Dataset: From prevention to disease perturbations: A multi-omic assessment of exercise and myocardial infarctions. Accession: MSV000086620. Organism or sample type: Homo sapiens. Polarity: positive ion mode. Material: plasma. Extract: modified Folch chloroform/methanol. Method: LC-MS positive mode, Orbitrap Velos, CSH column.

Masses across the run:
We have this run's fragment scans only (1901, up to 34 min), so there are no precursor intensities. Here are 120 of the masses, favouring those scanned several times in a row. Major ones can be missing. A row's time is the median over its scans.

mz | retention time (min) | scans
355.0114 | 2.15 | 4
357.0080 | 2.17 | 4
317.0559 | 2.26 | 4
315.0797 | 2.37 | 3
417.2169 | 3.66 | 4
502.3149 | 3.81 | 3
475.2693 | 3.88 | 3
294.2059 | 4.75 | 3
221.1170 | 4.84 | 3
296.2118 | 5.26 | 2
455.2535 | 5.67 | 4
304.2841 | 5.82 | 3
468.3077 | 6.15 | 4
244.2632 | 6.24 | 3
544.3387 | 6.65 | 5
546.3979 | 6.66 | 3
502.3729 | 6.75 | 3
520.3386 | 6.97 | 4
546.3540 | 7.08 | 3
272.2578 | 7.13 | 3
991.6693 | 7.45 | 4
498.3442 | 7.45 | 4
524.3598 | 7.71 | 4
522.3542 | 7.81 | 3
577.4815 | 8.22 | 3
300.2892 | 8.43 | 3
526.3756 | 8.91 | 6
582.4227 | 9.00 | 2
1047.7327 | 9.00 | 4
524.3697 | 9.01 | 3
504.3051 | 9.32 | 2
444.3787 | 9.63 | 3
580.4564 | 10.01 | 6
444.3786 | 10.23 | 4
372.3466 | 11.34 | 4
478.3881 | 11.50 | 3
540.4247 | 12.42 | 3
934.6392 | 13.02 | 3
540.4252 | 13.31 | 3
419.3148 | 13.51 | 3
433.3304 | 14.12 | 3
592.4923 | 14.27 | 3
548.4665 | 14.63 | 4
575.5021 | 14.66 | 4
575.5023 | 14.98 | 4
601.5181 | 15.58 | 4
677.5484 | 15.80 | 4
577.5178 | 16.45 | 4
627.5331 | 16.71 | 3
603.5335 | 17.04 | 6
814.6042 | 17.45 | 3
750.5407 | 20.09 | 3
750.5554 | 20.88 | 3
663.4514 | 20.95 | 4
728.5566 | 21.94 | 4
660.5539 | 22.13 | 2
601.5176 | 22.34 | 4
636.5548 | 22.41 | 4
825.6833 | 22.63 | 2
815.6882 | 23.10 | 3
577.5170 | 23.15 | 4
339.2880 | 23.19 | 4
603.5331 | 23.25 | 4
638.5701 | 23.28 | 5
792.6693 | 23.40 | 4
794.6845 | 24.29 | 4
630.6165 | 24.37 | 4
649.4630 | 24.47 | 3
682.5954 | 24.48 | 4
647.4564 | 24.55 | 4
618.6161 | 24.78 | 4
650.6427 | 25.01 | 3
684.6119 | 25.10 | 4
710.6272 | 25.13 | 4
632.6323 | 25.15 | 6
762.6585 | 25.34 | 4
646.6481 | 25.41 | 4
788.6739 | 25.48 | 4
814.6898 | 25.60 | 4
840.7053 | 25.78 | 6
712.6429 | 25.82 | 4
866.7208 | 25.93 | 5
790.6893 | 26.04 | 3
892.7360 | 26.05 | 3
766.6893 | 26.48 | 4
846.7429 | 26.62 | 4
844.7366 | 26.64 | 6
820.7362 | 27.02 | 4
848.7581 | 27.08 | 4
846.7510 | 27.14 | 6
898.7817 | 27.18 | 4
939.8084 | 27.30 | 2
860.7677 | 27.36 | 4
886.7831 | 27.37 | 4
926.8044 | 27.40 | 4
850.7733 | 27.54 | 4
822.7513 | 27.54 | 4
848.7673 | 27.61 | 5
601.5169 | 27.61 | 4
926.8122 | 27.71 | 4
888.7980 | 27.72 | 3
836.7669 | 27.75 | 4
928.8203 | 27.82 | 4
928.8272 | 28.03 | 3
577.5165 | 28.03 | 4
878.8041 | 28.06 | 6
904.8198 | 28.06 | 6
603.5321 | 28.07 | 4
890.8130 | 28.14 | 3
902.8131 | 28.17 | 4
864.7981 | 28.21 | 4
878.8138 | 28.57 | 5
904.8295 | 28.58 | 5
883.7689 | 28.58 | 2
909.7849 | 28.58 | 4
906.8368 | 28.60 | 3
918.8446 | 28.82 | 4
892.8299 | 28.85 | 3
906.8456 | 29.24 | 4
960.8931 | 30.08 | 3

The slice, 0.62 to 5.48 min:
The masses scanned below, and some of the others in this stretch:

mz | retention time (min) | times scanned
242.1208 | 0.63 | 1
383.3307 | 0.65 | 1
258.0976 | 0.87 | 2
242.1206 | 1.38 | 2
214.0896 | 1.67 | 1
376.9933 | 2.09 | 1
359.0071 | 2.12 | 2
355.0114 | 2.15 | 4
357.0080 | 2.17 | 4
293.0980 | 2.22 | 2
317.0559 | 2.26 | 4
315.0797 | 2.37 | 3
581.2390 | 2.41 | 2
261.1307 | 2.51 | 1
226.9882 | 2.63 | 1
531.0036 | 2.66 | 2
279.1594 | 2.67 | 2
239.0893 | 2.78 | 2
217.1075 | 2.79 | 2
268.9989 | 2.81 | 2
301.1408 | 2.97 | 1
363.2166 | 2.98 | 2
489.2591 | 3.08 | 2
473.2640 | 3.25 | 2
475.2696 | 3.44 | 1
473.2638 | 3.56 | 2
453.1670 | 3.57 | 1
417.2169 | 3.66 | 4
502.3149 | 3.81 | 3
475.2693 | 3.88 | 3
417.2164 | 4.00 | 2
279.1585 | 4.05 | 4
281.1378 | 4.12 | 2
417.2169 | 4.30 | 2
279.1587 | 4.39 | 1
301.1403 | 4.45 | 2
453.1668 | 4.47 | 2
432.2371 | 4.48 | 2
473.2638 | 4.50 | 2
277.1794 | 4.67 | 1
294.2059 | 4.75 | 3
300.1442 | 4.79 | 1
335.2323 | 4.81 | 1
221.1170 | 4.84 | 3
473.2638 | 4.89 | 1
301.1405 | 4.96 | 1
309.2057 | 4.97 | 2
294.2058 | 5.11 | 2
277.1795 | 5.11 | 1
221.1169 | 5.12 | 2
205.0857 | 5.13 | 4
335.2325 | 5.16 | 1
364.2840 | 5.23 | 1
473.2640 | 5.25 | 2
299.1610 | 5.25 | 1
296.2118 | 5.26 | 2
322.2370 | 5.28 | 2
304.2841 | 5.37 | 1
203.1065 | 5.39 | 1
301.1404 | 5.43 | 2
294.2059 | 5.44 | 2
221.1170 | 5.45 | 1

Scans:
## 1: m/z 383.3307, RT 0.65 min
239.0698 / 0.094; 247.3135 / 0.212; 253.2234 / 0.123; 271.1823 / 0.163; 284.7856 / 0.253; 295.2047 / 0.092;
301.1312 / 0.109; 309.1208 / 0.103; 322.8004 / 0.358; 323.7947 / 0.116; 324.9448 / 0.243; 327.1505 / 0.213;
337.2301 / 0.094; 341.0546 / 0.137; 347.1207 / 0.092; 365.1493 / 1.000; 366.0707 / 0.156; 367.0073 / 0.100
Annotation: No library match. No confident formula.

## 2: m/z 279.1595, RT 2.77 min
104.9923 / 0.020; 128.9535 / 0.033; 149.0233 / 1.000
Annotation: C16H23O4+; most likely C16H22O4 as [M+H]+. No structure assigned. Estimated probability 0.97. Likely class: Benzene and substituted derivatives.
Assigned peaks: 149.0233 = C8H5O3+

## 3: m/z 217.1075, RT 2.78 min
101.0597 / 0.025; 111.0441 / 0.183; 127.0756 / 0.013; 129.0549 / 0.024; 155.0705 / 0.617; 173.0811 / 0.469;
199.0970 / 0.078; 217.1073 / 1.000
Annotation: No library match. No confident formula. Losses from the precursor: H2O to 199.0970. By mass alone: 155.0705 C8H11O3+, 111.0441 C6H7O2+.

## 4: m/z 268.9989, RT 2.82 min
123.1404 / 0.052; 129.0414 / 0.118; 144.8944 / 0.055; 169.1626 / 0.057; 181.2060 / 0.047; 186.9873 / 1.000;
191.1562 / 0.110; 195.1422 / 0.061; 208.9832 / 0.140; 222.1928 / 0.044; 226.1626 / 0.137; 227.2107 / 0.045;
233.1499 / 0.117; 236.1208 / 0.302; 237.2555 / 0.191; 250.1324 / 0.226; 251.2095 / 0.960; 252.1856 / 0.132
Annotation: Probably not a sample metabolite as such: salt cluster ion, C6H9O6Na4+. A better scan would help confirm this. Estimated probability 0.92.

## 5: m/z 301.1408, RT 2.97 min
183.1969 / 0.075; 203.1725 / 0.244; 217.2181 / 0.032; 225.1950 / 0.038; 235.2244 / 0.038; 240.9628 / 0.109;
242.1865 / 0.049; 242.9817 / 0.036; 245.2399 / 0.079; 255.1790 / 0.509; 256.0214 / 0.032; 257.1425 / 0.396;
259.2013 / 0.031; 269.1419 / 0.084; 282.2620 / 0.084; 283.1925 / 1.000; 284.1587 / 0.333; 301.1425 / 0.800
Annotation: Tentative composition C16H22NaO4+. This ion alone may not settle the call.

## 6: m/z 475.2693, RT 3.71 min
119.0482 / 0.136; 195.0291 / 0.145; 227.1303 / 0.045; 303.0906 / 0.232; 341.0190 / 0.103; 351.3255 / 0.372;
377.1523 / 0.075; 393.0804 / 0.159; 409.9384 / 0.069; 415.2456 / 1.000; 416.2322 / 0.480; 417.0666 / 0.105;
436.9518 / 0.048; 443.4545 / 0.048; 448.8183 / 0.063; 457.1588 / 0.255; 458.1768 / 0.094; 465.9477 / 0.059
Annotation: Tentative composition C28H35N4O3+. A better scan would help confirm this.

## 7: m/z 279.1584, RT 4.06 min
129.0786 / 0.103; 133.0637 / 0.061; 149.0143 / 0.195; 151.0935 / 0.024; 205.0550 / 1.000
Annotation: Ion formula C16H23O4+; adduct and structure open. A better scan would help confirm this. Much of the strong signal is not assigned to this ion.

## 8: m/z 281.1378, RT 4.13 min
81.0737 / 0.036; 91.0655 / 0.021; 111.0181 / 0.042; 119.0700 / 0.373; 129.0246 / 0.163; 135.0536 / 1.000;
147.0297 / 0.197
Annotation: Ion formula C15H21O5+; adduct and structure open. A better scan would help confirm this. Much of the strong signal is not assigned to this ion.

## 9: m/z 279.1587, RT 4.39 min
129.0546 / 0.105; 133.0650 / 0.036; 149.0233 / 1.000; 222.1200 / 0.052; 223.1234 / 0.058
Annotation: [M+H]+ of C16H22O4; a weak lead is Dibutyl phthalate, CCCCOC(=O)c1ccccc1C(=O)OCCCC or something close to it. Estimated probability 0.61.
Assigned peaks: 149.0233 = C8H5O3+; 129.0546 = C6H9O3+

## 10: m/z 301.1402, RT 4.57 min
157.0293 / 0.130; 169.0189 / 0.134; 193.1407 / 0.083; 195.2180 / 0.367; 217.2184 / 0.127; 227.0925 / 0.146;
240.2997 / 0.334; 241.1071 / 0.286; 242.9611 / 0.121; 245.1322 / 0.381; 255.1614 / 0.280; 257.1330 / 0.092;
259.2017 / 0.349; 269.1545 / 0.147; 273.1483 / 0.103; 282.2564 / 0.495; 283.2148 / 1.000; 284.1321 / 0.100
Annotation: Ion formula C16H22NaO4+; adduct and structure open. This ion alone may not settle the call.

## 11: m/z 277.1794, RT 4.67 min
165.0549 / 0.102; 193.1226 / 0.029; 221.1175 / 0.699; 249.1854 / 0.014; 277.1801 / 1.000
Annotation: C17H25O3+; most likely C17H24O3 as [M+H]+. No structure assigned. Estimated probability 0.82.
Assigned peaks: 277.1801 = C17H25O3+ precursor; 221.1175 = C13H17O3+; 193.1226 = C12H17O2+; 165.0549 = C9H9O3+

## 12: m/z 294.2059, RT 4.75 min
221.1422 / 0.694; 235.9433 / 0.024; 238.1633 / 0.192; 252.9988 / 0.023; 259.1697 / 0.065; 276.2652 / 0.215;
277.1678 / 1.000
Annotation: Appears at about the same time as scan 11, and together they fit one molecule, C17H24O3, as [M+H]+ there and [M+NH4]+ here. So this ion is probably C17H28NO3+.

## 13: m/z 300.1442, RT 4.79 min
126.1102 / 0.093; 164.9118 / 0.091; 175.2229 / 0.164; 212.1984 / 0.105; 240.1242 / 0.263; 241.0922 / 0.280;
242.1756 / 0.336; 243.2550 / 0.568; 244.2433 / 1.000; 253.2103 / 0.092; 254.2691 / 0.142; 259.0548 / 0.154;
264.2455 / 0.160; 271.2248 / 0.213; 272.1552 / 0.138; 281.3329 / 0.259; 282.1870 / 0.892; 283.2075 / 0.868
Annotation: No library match. No confident formula. Losses from the precursor: C2H4O2 to 240.1242.

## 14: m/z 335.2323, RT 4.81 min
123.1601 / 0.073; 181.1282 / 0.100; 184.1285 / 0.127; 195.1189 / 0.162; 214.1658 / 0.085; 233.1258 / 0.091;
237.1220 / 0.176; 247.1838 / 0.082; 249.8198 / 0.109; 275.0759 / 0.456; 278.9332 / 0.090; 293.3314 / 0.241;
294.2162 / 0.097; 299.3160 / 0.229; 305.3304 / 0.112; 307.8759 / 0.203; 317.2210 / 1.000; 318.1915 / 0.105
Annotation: Tentative composition C19H31N2O3+. Much of the strong signal is not assigned to this ion.

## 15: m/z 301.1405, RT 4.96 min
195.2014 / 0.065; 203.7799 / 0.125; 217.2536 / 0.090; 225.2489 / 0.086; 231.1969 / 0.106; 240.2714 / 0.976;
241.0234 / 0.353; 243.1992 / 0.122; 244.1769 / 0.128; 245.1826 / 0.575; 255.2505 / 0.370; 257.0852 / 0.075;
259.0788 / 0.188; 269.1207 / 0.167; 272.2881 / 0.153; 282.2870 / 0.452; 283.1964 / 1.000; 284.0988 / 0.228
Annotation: Tentative composition C16H22NaO4+. This ion alone may not settle the call.

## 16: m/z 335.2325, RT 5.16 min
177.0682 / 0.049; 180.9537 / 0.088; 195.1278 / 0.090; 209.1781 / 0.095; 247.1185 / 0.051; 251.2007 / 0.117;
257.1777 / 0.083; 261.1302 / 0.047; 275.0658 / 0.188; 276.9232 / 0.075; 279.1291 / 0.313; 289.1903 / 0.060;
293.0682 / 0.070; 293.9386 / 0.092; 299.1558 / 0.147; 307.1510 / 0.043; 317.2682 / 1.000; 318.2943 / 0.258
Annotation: Tentative composition C19H31N2O3+. A better scan would help confirm this. Much of the strong signal is not assigned to this ion.

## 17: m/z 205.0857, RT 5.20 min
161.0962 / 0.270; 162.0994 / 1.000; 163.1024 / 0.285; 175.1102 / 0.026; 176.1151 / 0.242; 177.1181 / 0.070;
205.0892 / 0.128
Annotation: Tentative composition C12H13O3+. A better scan would help confirm this.

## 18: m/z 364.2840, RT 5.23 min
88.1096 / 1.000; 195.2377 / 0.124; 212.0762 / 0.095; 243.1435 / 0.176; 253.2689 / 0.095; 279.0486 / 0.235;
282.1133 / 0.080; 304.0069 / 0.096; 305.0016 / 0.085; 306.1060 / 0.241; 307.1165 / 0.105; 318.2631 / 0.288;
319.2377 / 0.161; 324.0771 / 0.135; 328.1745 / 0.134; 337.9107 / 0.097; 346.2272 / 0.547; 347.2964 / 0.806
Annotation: Tentative composition C22H38NO3+. Much of the strong signal is not assigned to this ion.

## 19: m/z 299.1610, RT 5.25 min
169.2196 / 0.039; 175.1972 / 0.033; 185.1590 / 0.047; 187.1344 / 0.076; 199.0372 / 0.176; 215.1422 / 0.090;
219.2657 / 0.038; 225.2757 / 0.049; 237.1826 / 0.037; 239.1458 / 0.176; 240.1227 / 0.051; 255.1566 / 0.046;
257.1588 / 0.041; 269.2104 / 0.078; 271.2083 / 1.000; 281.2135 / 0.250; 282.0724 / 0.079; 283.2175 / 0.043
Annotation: Ion formula C17H24NaO3+; adduct and structure open. This ion alone may not settle the call. Much of the strong signal is not assigned to this ion.

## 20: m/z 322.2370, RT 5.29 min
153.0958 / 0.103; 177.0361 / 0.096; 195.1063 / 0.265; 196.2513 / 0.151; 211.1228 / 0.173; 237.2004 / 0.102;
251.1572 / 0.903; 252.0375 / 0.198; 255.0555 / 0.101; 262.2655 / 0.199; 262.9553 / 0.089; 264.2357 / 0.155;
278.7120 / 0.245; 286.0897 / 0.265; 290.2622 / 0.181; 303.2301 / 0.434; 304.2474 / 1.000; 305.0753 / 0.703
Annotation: Tentative composition C19H32NO3+.

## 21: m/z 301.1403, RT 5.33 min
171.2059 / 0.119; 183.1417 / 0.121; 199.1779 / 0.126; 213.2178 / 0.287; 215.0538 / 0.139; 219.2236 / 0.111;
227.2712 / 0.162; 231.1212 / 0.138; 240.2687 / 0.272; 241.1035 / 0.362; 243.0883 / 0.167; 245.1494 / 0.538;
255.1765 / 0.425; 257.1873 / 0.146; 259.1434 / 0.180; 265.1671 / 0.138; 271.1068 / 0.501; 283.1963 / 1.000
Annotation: Ion formula C16H22NaO4+; adduct and structure open. This ion alone may not settle the call.

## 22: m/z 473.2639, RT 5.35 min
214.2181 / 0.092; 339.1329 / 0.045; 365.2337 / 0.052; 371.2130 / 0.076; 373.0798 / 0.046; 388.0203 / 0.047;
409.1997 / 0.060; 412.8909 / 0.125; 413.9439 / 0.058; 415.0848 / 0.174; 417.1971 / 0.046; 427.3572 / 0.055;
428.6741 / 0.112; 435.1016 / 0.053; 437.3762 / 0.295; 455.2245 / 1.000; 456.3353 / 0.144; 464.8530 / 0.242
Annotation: Tentative composition C26H37N2O6+. A better scan would help confirm this. Much of the strong signal is not assigned to this ion.

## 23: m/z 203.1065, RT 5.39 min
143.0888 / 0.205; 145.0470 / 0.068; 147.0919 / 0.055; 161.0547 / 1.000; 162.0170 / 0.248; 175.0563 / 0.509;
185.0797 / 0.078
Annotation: Tentative composition C13H15O2+. Possibly formed in the source. Much of the strong signal is not assigned to this ion.

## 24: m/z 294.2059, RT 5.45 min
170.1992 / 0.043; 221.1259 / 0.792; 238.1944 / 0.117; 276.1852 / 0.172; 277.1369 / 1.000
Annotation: Tentative composition C17H28NO3+. A better scan would help confirm this. Much of the strong signal is not assigned to this ion.

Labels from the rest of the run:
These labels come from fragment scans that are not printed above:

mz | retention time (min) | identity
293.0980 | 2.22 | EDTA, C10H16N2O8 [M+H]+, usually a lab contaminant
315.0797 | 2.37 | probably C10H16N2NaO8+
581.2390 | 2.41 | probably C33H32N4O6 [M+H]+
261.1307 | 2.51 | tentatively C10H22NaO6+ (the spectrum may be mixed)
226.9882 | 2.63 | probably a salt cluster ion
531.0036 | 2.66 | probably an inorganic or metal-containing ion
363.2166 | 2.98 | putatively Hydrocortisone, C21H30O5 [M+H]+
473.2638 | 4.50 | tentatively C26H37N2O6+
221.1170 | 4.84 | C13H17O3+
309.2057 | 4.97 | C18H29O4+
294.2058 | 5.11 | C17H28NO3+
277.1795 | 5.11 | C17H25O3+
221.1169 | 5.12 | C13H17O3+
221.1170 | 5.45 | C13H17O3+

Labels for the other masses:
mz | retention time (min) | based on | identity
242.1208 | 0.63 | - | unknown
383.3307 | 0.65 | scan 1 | unknown
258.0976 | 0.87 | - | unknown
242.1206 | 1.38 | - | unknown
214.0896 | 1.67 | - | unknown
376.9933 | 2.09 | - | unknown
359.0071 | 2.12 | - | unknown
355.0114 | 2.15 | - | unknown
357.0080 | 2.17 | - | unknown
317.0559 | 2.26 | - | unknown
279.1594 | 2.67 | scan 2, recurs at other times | probably C16H22O4 [M+H]+ (perhaps background, or a peak's tail)
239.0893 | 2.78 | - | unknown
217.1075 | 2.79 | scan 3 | unknown
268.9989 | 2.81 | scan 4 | probably a salt cluster ion
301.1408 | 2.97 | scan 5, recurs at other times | tentatively C16H22NaO4+ (perhaps background, or a peak's tail)
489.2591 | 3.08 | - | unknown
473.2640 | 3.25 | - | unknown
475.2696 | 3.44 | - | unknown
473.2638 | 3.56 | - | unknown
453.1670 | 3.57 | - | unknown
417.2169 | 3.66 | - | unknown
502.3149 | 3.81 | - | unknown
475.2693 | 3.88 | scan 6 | tentatively C28H35N4O3+
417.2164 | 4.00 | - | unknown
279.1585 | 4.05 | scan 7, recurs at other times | probably C16H23O4+ (the spectrum may be mixed) (perhaps background, or a peak's tail)
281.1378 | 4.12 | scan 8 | probably C15H21O5+ (the spectrum may be mixed)
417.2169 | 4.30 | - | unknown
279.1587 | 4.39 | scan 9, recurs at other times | tentatively Dibutyl phthalate or an isomer, C16H22O4 [M+H]+, usually a lab contaminant (perhaps background, or a peak's tail)
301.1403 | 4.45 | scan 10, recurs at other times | probably C16H22NaO4+ (perhaps background, or a peak's tail)
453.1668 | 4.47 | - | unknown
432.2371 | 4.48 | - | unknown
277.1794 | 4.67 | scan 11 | probably C17H24O3 [M+H]+
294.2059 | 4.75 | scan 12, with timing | probably [M+NH4]+ of the molecule that gives 277.1794 (C17H24O3)
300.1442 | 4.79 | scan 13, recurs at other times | unknown (perhaps background, or a peak's tail)
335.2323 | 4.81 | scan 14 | tentatively C19H31N2O3+ (the spectrum may be mixed)
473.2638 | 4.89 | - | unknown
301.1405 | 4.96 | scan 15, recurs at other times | tentatively C16H22NaO4+ (perhaps background, or a peak's tail)
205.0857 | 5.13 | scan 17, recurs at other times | tentatively C12H13O3+ (perhaps background, or a peak's tail)
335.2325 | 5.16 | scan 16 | tentatively C19H31N2O3+ (the spectrum may be mixed)
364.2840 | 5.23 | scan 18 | tentatively C22H38NO3+ (the spectrum may be mixed)
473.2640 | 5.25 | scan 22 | tentatively C26H37N2O6+ (the spectrum may be mixed)
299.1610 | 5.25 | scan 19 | probably C17H24NaO3+ (the spectrum may be mixed)
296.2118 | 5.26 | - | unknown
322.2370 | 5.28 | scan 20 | tentatively C19H32NO3+
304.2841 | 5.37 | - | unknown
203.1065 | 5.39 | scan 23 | tentatively C13H15O2+ (the spectrum may be mixed)
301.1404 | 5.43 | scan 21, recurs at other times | probably C16H22NaO4+ (perhaps background, or a peak's tail)
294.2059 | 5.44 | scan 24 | tentatively C17H28NO3+ (the spectrum may be mixed)

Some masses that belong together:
- At 4.67 min, 2 masses probably come from one molecule, C17H24O3: 277.1794 [M+H]+ and 294.2059 [M+NH4]+.